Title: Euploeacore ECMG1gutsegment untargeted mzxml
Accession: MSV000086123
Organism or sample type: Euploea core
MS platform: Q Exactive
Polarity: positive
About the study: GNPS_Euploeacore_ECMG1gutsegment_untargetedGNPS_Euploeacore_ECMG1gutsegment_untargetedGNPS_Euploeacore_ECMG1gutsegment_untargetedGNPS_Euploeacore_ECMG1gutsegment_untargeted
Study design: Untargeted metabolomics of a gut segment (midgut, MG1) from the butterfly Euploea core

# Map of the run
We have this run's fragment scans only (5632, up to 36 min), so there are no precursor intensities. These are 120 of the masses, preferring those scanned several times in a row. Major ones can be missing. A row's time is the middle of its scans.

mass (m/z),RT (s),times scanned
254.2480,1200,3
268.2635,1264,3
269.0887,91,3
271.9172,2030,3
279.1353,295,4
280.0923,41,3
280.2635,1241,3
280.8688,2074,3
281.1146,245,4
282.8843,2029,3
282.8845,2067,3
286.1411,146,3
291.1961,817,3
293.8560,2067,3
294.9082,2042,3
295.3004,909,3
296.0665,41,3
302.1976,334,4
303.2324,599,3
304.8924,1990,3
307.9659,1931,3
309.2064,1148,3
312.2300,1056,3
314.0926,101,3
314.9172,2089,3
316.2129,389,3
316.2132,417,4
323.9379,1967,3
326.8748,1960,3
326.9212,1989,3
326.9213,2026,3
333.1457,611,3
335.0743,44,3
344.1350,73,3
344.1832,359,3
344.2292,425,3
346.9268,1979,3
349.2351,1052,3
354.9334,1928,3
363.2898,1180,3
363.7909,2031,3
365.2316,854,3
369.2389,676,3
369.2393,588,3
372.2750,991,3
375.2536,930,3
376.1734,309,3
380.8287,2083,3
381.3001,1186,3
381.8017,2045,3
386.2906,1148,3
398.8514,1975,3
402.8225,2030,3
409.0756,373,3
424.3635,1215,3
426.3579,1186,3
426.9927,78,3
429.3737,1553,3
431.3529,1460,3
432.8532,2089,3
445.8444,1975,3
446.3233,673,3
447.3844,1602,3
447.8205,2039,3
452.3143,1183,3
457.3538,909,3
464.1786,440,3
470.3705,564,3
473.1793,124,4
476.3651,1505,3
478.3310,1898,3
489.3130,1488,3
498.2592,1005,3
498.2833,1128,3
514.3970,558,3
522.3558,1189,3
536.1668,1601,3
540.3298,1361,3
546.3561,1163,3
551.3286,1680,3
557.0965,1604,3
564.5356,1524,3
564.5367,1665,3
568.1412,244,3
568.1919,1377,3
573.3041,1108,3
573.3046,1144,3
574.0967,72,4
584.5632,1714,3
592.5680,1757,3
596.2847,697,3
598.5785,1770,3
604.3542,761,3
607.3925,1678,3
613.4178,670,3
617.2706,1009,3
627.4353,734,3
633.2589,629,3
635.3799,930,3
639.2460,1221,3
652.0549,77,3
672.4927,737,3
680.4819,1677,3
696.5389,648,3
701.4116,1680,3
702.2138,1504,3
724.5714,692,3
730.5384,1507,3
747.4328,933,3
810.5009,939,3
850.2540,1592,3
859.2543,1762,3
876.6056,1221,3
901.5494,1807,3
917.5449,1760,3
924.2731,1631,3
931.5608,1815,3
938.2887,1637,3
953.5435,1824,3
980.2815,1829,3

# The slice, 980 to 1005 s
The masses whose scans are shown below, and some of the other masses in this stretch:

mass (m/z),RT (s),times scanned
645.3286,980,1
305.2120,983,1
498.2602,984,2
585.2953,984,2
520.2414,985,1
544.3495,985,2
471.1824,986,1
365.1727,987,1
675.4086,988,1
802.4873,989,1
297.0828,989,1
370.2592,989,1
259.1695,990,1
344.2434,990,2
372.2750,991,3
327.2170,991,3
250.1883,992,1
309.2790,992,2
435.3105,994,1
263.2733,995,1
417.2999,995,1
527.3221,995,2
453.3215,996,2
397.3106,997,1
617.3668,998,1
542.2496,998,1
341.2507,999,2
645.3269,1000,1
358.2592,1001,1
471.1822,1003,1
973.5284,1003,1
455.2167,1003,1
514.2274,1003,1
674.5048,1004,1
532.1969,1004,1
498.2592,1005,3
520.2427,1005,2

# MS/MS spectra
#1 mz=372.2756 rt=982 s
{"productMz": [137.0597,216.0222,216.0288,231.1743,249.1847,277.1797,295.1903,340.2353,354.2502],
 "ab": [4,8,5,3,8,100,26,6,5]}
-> Tentative formulas, best first: C20H38NO5+, score 0.57. If C20H38NO5+: assigned product ions: 295.1903 C17H27O4+, 277.1797 C17H25O3+, 137.0597 C8H9O2+.

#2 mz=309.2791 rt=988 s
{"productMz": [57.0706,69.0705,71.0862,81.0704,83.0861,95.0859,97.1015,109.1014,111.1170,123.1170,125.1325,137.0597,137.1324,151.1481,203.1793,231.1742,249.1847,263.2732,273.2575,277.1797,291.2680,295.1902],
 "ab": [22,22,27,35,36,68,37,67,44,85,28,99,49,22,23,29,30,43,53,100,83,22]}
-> The ion is C20H37O2+.
Fragment ions:
57.0706 C4H9+
69.0705 C5H9+
71.0862 C5H11+
81.0704 C6H9+
83.0861 C6H11+
95.0859 C7H11+
97.1015 C7H13+
109.1014 C8H13+
111.1170 C8H15+
123.1170 C9H15+
125.1325 C9H17+
137.1324 C10H17+
151.1481 C11H19+
263.2732 C19H35+ (loss of CH2O2)
273.2575 C20H33+ (loss of 2 H2O)
291.2680 C20H35O+ (loss of H2O)

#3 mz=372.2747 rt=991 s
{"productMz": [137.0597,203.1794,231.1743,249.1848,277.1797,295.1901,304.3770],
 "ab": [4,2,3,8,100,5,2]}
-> Best ion formula, uncertain: C20H38NO5+. This scan alone may not settle the call.
Fragment ions:
137.0597 C8H9O2+
277.1797 C17H25O3+
295.1901 C17H27O4+

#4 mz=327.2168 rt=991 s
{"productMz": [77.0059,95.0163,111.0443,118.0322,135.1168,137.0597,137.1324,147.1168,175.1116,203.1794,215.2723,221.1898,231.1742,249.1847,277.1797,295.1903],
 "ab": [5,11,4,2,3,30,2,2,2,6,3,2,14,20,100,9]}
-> C18H31O5+; most likely C18H30O5 as [M+H]+. No structure assigned.
Fragment ions:
137.0597 C8H9O2+
203.1794 C15H23+
231.1742 C16H23O+
249.1847 C16H25O2+ (loss of C2H6O3)
277.1797 C17H25O3+
295.1903 C17H27O4+ (loss of CH4O)
Chance of each structure for C18H30O5 [M+H]+:
11-(2-methoxy-3,4-dimethyl-5-oxofuran-2-yl)undecanoic acid, COC1(CCCCCCCCCCC(=O)O)OC(=O)C(C)=C1C (0.41)
COC(=O)CCCCCCCCCCC1(O)OC(=O)C(C)=C1C (0.11)
not listed (0.48)

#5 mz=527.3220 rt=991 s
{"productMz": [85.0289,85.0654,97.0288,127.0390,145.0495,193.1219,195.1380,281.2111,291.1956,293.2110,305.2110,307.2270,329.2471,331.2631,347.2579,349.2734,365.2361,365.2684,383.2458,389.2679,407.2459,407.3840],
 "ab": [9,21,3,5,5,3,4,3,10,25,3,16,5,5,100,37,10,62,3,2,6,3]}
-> Best ion formula, uncertain: C28H47O9+.
Fragment ions:
85.0289 C4H5O2+
85.0654 C5H9O+
127.0390 C6H7O3+
145.0495 C6H9O4+
291.1956 C18H27O3+
293.2110 C18H29O3+
307.2270 C19H31O3+
329.2471 C22H33O2+
331.2631 C22H35O2+
347.2579 C22H35O3+
349.2734 C22H37O3+
365.2684 C22H37O4+

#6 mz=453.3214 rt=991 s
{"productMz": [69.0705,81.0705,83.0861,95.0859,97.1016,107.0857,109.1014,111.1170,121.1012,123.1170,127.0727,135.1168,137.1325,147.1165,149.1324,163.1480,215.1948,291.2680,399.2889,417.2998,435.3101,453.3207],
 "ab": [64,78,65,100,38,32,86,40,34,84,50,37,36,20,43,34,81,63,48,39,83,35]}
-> The ion is C26H45O6+.
Fragment ions:
69.0705 C5H9+
81.0705 C6H9+
83.0861 C6H11+
95.0859 C7H11+
97.1016 C7H13+
107.0857 C8H11+
109.1014 C8H13+
111.1170 C8H15+
121.1012 C9H13+
123.1170 C9H15+
135.1168 C10H15+
137.1325 C10H17+
147.1165 C11H15+
149.1324 C11H17+
163.1480 C12H19+
291.2680 C20H35O+
399.2889 C26H39O3+ (loss of 3 H2O)
417.2998 C26H41O4+ (loss of 2 H2O)
435.3101 C26H43O5+ (loss of H2O)
453.3207 precursor

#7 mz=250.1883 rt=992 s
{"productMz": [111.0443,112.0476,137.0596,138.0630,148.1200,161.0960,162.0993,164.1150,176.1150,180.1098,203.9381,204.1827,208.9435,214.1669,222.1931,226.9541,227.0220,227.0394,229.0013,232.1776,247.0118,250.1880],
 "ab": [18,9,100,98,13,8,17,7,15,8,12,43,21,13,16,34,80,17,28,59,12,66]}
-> Mass differences fit H2O to 232.1776, CO to 222.1931, 2 H2O to 214.1669, CH2O2 to 204.1827.

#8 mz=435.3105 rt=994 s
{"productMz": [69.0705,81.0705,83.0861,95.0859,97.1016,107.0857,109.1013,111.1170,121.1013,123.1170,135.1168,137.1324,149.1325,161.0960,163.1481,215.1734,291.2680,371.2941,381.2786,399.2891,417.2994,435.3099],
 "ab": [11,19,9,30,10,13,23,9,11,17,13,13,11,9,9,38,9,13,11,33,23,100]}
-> Best ion formula, uncertain: C26H43O5+.
Fragment ions:
69.0705 C5H9+
81.0705 C6H9+
83.0861 C6H11+
95.0859 C7H11+
97.1016 C7H13+
107.0857 C8H11+
109.1013 C8H13+
111.1170 C8H15+
121.1013 C9H13+
123.1170 C9H15+
135.1168 C10H15+
137.1324 C10H17+
149.1325 C11H17+
161.0960 C11H13O+
163.1481 C12H19+
291.2680 C20H35O+
371.2941 C25H39O2+ (loss of CH2O2 + H2O)
381.2786 C26H37O2+ (loss of 3 H2O)
399.2891 C26H39O3+ (loss of 2 H2O)
417.2994 C26H41O4+ (loss of H2O)
435.3099 precursor

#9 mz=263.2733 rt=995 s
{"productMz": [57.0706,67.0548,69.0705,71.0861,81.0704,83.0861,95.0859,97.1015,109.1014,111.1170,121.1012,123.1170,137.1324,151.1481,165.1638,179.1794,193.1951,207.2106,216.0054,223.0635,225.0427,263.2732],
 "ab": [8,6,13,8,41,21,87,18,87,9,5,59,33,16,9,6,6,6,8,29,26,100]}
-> The ion is C19H35+.
Fragment ions:
57.0706 C4H9+
67.0548 C5H7+
69.0705 C5H9+
71.0861 C5H11+
81.0704 C6H9+
83.0861 C6H11+
95.0859 C7H11+
97.1015 C7H13+
109.1014 C8H13+
111.1170 C8H15+
121.1012 C9H13+
123.1170 C9H15+
137.1324 C10H17+
151.1481 C11H19+
165.1638 C12H21+ (loss of C7H14)
179.1794 C13H23+ (loss of C6H12)
193.1951 C14H25+ (loss of C5H10)
207.2106 C15H27+ (loss of C4H8)
263.2732 precursor

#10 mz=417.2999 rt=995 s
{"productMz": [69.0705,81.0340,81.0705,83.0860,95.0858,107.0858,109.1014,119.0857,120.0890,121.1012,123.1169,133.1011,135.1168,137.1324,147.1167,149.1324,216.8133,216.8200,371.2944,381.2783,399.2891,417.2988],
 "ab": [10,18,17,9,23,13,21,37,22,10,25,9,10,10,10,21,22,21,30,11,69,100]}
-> Formula only (level 4): ion C26H41O4+; adduct uncertain.
Fragment ions:
69.0705 C5H9+
81.0340 C5H5O+
81.0705 C6H9+
83.0860 C6H11+
95.0858 C7H11+
107.0858 C8H11+
109.1014 C8H13+
119.0857 C9H11+
121.1012 C9H13+
123.1169 C9H15+
133.1011 C10H13+
135.1168 C10H15+
137.1324 C10H17+
147.1167 C11H15+
149.1324 C11H17+
371.2944 C25H39O2+ (loss of CH2O2)
381.2783 C26H37O2+ (loss of 2 H2O)
399.2891 C26H39O3+ (loss of H2O)
417.2988 precursor

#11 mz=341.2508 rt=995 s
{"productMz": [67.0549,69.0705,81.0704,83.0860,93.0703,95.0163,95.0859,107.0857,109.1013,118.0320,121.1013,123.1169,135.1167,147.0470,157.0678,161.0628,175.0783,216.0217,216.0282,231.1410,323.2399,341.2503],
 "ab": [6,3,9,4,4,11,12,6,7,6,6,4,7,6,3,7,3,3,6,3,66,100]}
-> Tentative formulas, best first: C20H37O2S+, score 0.60. If C20H37O2S+: peaks explained: 323.2399 C20H35OS+, 231.1410 C12H23O2S+, 175.0783 C8H15O2S+, 161.0628 C7H13O2S+, 157.0678 C8H13OS+, 147.0470 C6H11O2S+, 135.1167 C10H15+, 123.1169 C9H15+, 121.1013 C9H13+, 109.1013 C8H13+, 107.0857 C8H11+, 95.0859 C7H11+, 95.0163 C2H7O2S+, 93.0703 C7H9+, 83.0860 C6H11+, 81.0704 C6H9+, 69.0705 C5H9+, 67.0549 C5H7+. Mass differences fit H2O to 323.2399.

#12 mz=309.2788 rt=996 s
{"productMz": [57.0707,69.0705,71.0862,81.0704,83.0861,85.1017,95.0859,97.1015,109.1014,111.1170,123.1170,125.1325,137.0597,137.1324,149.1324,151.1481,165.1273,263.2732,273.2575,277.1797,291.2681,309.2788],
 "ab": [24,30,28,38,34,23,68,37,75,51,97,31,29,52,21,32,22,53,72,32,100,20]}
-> The ion is C20H37O2+.
Fragment ions:
57.0707 C4H9+
69.0705 C5H9+
71.0862 C5H11+
81.0704 C6H9+
83.0861 C6H11+
85.1017 C6H13+
95.0859 C7H11+
97.1015 C7H13+
109.1014 C8H13+
111.1170 C8H15+
123.1170 C9H15+
125.1325 C9H17+
137.1324 C10H17+
149.1324 C11H17+
151.1481 C11H19+
165.1273 C11H17O+
263.2732 C19H35+ (loss of CH2O2)
273.2575 C20H33+ (loss of 2 H2O)
291.2681 C20H35O+ (loss of H2O)
309.2788 precursor

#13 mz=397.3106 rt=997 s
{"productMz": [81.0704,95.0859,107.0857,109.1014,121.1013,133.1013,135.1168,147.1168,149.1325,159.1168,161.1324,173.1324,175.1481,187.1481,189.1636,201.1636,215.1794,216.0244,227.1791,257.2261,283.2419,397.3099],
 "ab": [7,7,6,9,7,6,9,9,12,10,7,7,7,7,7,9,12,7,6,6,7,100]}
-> The ion is C27H41O2+. Class: Steroids and steroid derivatives.
Fragment ions:
81.0704 C6H9+
95.0859 C7H11+
107.0857 C8H11+
109.1014 C8H13+
121.1013 C9H13+
133.1013 C10H13+
135.1168 C10H15+
147.1168 C11H15+
149.1325 C11H17+
159.1168 C12H15+
161.1324 C12H17+
173.1324 C13H17+
175.1481 C13H19+
187.1481 C14H19+
189.1636 C14H21+
201.1636 C15H21+
215.1794 C16H23+
227.1791 C17H23+
257.2261 C19H29+
283.2419 C21H31+
397.3099 precursor

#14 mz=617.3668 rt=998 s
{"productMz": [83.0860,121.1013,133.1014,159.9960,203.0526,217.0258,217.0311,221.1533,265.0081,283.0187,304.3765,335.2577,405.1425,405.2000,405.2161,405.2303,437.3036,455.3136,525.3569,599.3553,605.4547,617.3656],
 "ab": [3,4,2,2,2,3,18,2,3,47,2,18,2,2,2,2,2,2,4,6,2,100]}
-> Best ion formula, uncertain: C33H54NaO9+.

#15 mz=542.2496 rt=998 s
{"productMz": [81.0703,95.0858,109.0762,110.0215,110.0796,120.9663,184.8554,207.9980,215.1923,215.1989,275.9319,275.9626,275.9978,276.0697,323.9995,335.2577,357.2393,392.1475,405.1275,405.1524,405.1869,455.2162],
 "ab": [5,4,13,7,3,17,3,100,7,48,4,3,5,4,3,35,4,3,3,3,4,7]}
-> Best ion formula, uncertain: C24H42NNaO9P+. Class: Glycerophospholipids.
Fragment ions:
81.0703 C6H9+
95.0858 C7H11+
110.0215 C3H5NNaO2+
207.9980 C3H8NNaO6P+
455.2162 C21H37NaO7P+ (loss of C3H5NO2)

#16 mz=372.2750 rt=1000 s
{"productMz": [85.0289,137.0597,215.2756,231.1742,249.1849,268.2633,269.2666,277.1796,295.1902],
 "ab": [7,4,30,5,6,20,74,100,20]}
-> Best ion formula, uncertain: C20H38NO5+.
Fragment ions:
85.0289 C4H5O2+
268.2633 C17H34NO+
277.1796 C17H25O3+
295.1902 C17H27O4+

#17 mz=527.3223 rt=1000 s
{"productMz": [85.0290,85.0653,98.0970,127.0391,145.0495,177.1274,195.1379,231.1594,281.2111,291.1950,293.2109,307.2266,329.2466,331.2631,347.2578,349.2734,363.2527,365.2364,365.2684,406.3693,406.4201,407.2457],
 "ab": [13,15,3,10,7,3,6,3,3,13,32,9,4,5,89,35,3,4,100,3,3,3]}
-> Best ion formula, uncertain: C28H47O9+.
Fragment ions:
85.0290 C4H5O2+
85.0653 C5H9O+
127.0391 C6H7O3+
145.0495 C6H9O4+
195.1379 C12H19O2+
291.1950 C18H27O3+
293.2109 C18H29O3+
307.2266 C19H31O3+
331.2631 C22H35O2+
347.2578 C22H35O3+
349.2734 C22H37O3+
365.2684 C22H37O4+

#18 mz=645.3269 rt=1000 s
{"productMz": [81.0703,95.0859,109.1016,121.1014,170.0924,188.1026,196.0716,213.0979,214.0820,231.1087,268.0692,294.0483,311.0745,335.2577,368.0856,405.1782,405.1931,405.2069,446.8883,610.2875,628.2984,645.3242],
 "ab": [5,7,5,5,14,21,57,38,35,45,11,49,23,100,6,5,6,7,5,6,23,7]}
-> Tentative formulas, best first: C34H46N4NaO7+, score 0.19; C29H50N4O10P+, score 0.12. Mass differences fit NH3 to 628.2984. Fragments with one fitting formula: 170.0924 C7H12N3O2+, 121.1014 C9H13+, 109.1016 C8H13+, 95.0859 C7H11+, 81.0703 C6H9+.

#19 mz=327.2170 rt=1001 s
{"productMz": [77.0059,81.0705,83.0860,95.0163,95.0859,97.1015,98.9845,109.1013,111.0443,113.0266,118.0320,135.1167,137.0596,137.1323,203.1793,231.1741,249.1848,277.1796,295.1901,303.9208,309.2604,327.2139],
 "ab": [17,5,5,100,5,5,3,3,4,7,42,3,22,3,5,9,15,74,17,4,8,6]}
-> Best ion formula, uncertain: C18H31O5+.

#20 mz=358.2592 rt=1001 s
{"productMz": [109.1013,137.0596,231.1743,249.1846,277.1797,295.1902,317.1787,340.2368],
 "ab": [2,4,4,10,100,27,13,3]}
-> [M+NH4]+ of C19H32O5; a weak lead is COC(=O)CCCCCCCCCCC1(OC)OC(=O)C(C)=C1C or something close to it.
Fragment ions:
137.0596 C8H9O2+
231.1743 C16H23O+
249.1846 C16H25O2+
277.1797 C17H25O3+
295.1902 C17H27O4+

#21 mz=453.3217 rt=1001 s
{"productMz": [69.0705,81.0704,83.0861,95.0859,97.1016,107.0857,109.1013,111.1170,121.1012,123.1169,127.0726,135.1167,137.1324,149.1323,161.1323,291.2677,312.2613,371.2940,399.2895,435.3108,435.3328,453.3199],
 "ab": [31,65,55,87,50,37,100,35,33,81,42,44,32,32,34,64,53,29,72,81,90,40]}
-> The ion is C26H45O6+.
Fragment ions:
69.0705 C5H9+
81.0704 C6H9+
83.0861 C6H11+
95.0859 C7H11+
97.1016 C7H13+
107.0857 C8H11+
109.1013 C8H13+
111.1170 C8H15+
121.1012 C9H13+
123.1169 C9H15+
135.1167 C10H15+
137.1324 C10H17+
149.1323 C11H17+
161.1323 C12H17+
291.2677 C20H35O+
371.2940 C25H39O2+
399.2895 C26H39O3+ (loss of 3 H2O)
435.3108 C26H43O5+ (loss of H2O)
453.3199 precursor

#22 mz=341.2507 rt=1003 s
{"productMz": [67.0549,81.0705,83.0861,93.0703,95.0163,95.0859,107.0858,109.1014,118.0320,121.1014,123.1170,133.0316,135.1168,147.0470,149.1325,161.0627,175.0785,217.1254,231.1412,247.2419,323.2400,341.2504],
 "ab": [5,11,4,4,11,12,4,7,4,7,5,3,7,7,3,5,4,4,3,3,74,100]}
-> Tentative formulas, best first: C20H37O2S+, score 0.31. Mass differences fit H2O to 323.2400. Fragments with one fitting formula: 135.1168 C10H15+, 123.1170 C9H15+, 121.1014 C9H13+, 109.1014 C8H13+, 107.0858 C8H11+, 95.0859 C7H11+, 93.0703 C7H9+, 81.0705 C6H9+, 67.0549 C5H7+.

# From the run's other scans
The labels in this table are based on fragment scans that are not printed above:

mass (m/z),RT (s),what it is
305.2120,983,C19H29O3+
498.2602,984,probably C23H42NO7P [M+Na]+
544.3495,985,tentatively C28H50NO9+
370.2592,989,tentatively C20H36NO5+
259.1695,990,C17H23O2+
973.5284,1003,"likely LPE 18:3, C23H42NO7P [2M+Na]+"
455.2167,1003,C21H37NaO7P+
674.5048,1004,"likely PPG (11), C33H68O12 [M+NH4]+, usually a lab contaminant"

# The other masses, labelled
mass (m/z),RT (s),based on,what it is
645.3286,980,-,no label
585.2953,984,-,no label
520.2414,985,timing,probably [M+2Na-H]+ of the molecule that gives 498.2602 (C23H42NO7P)
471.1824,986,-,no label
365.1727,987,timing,probably [M+K]+ of the molecule that gives 327.2170 (C18H30O5)
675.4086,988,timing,probably [2M+Na]+ of the molecule that gives 327.2170 (C18H30O5)
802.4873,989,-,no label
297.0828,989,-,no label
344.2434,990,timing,probably [M+NH4]+ of the molecule that gives 327.2170 (C18H30O5)
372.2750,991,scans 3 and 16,tentatively C20H38NO5+
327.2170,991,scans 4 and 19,probably C18H30O5 [M+H]+
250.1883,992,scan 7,no label
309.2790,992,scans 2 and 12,C20H37O2+
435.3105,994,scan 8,tentatively C26H43O5+
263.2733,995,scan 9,C19H35+
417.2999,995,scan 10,C26H41O4+
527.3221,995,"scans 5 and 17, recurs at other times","tentatively C28H47O9+ (perhaps background, or a peak's tail)"
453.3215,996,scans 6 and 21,C26H45O6+
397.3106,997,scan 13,C27H41O2+
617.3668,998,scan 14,tentatively C33H54NaO9+
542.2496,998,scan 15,tentatively C24H42NNaO9P+
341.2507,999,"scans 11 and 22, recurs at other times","no label (perhaps background, or a peak's tail)"
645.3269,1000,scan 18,no label
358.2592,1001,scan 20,"tentatively COC(=O)CCCCCCCCCCC1(OC)OC(=O)C(C)=C1C or an isomer, C19H32O5 [M+NH4]+"
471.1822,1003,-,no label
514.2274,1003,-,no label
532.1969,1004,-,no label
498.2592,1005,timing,probably [M+Na]+ of the molecule that gives 973.5284 (likely LPE 18:3)
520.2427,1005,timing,probably [M+2Na-H]+ of the molecule that gives 973.5284 (likely LPE 18:3)

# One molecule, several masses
- At 984 s, 2 masses probably come from one molecule, C23H42NO7P: 498.2602 [M+Na]+ and 520.2414 [M+2Na-H]+.
- At 991 s, 4 masses probably come from one molecule, C18H30O5: 327.2170 [M+H]+, 344.2434 [M+NH4]+, 365.1727 [M+K]+ and 675.4086 [2M+Na]+.
- At 1003 s, 3 masses probably come from one molecule, likely LPE 18:3 (C23H42NO7P): 973.5284 [2M+Na]+, 498.2592 [M+Na]+ and 520.2427 [M+2Na-H]+.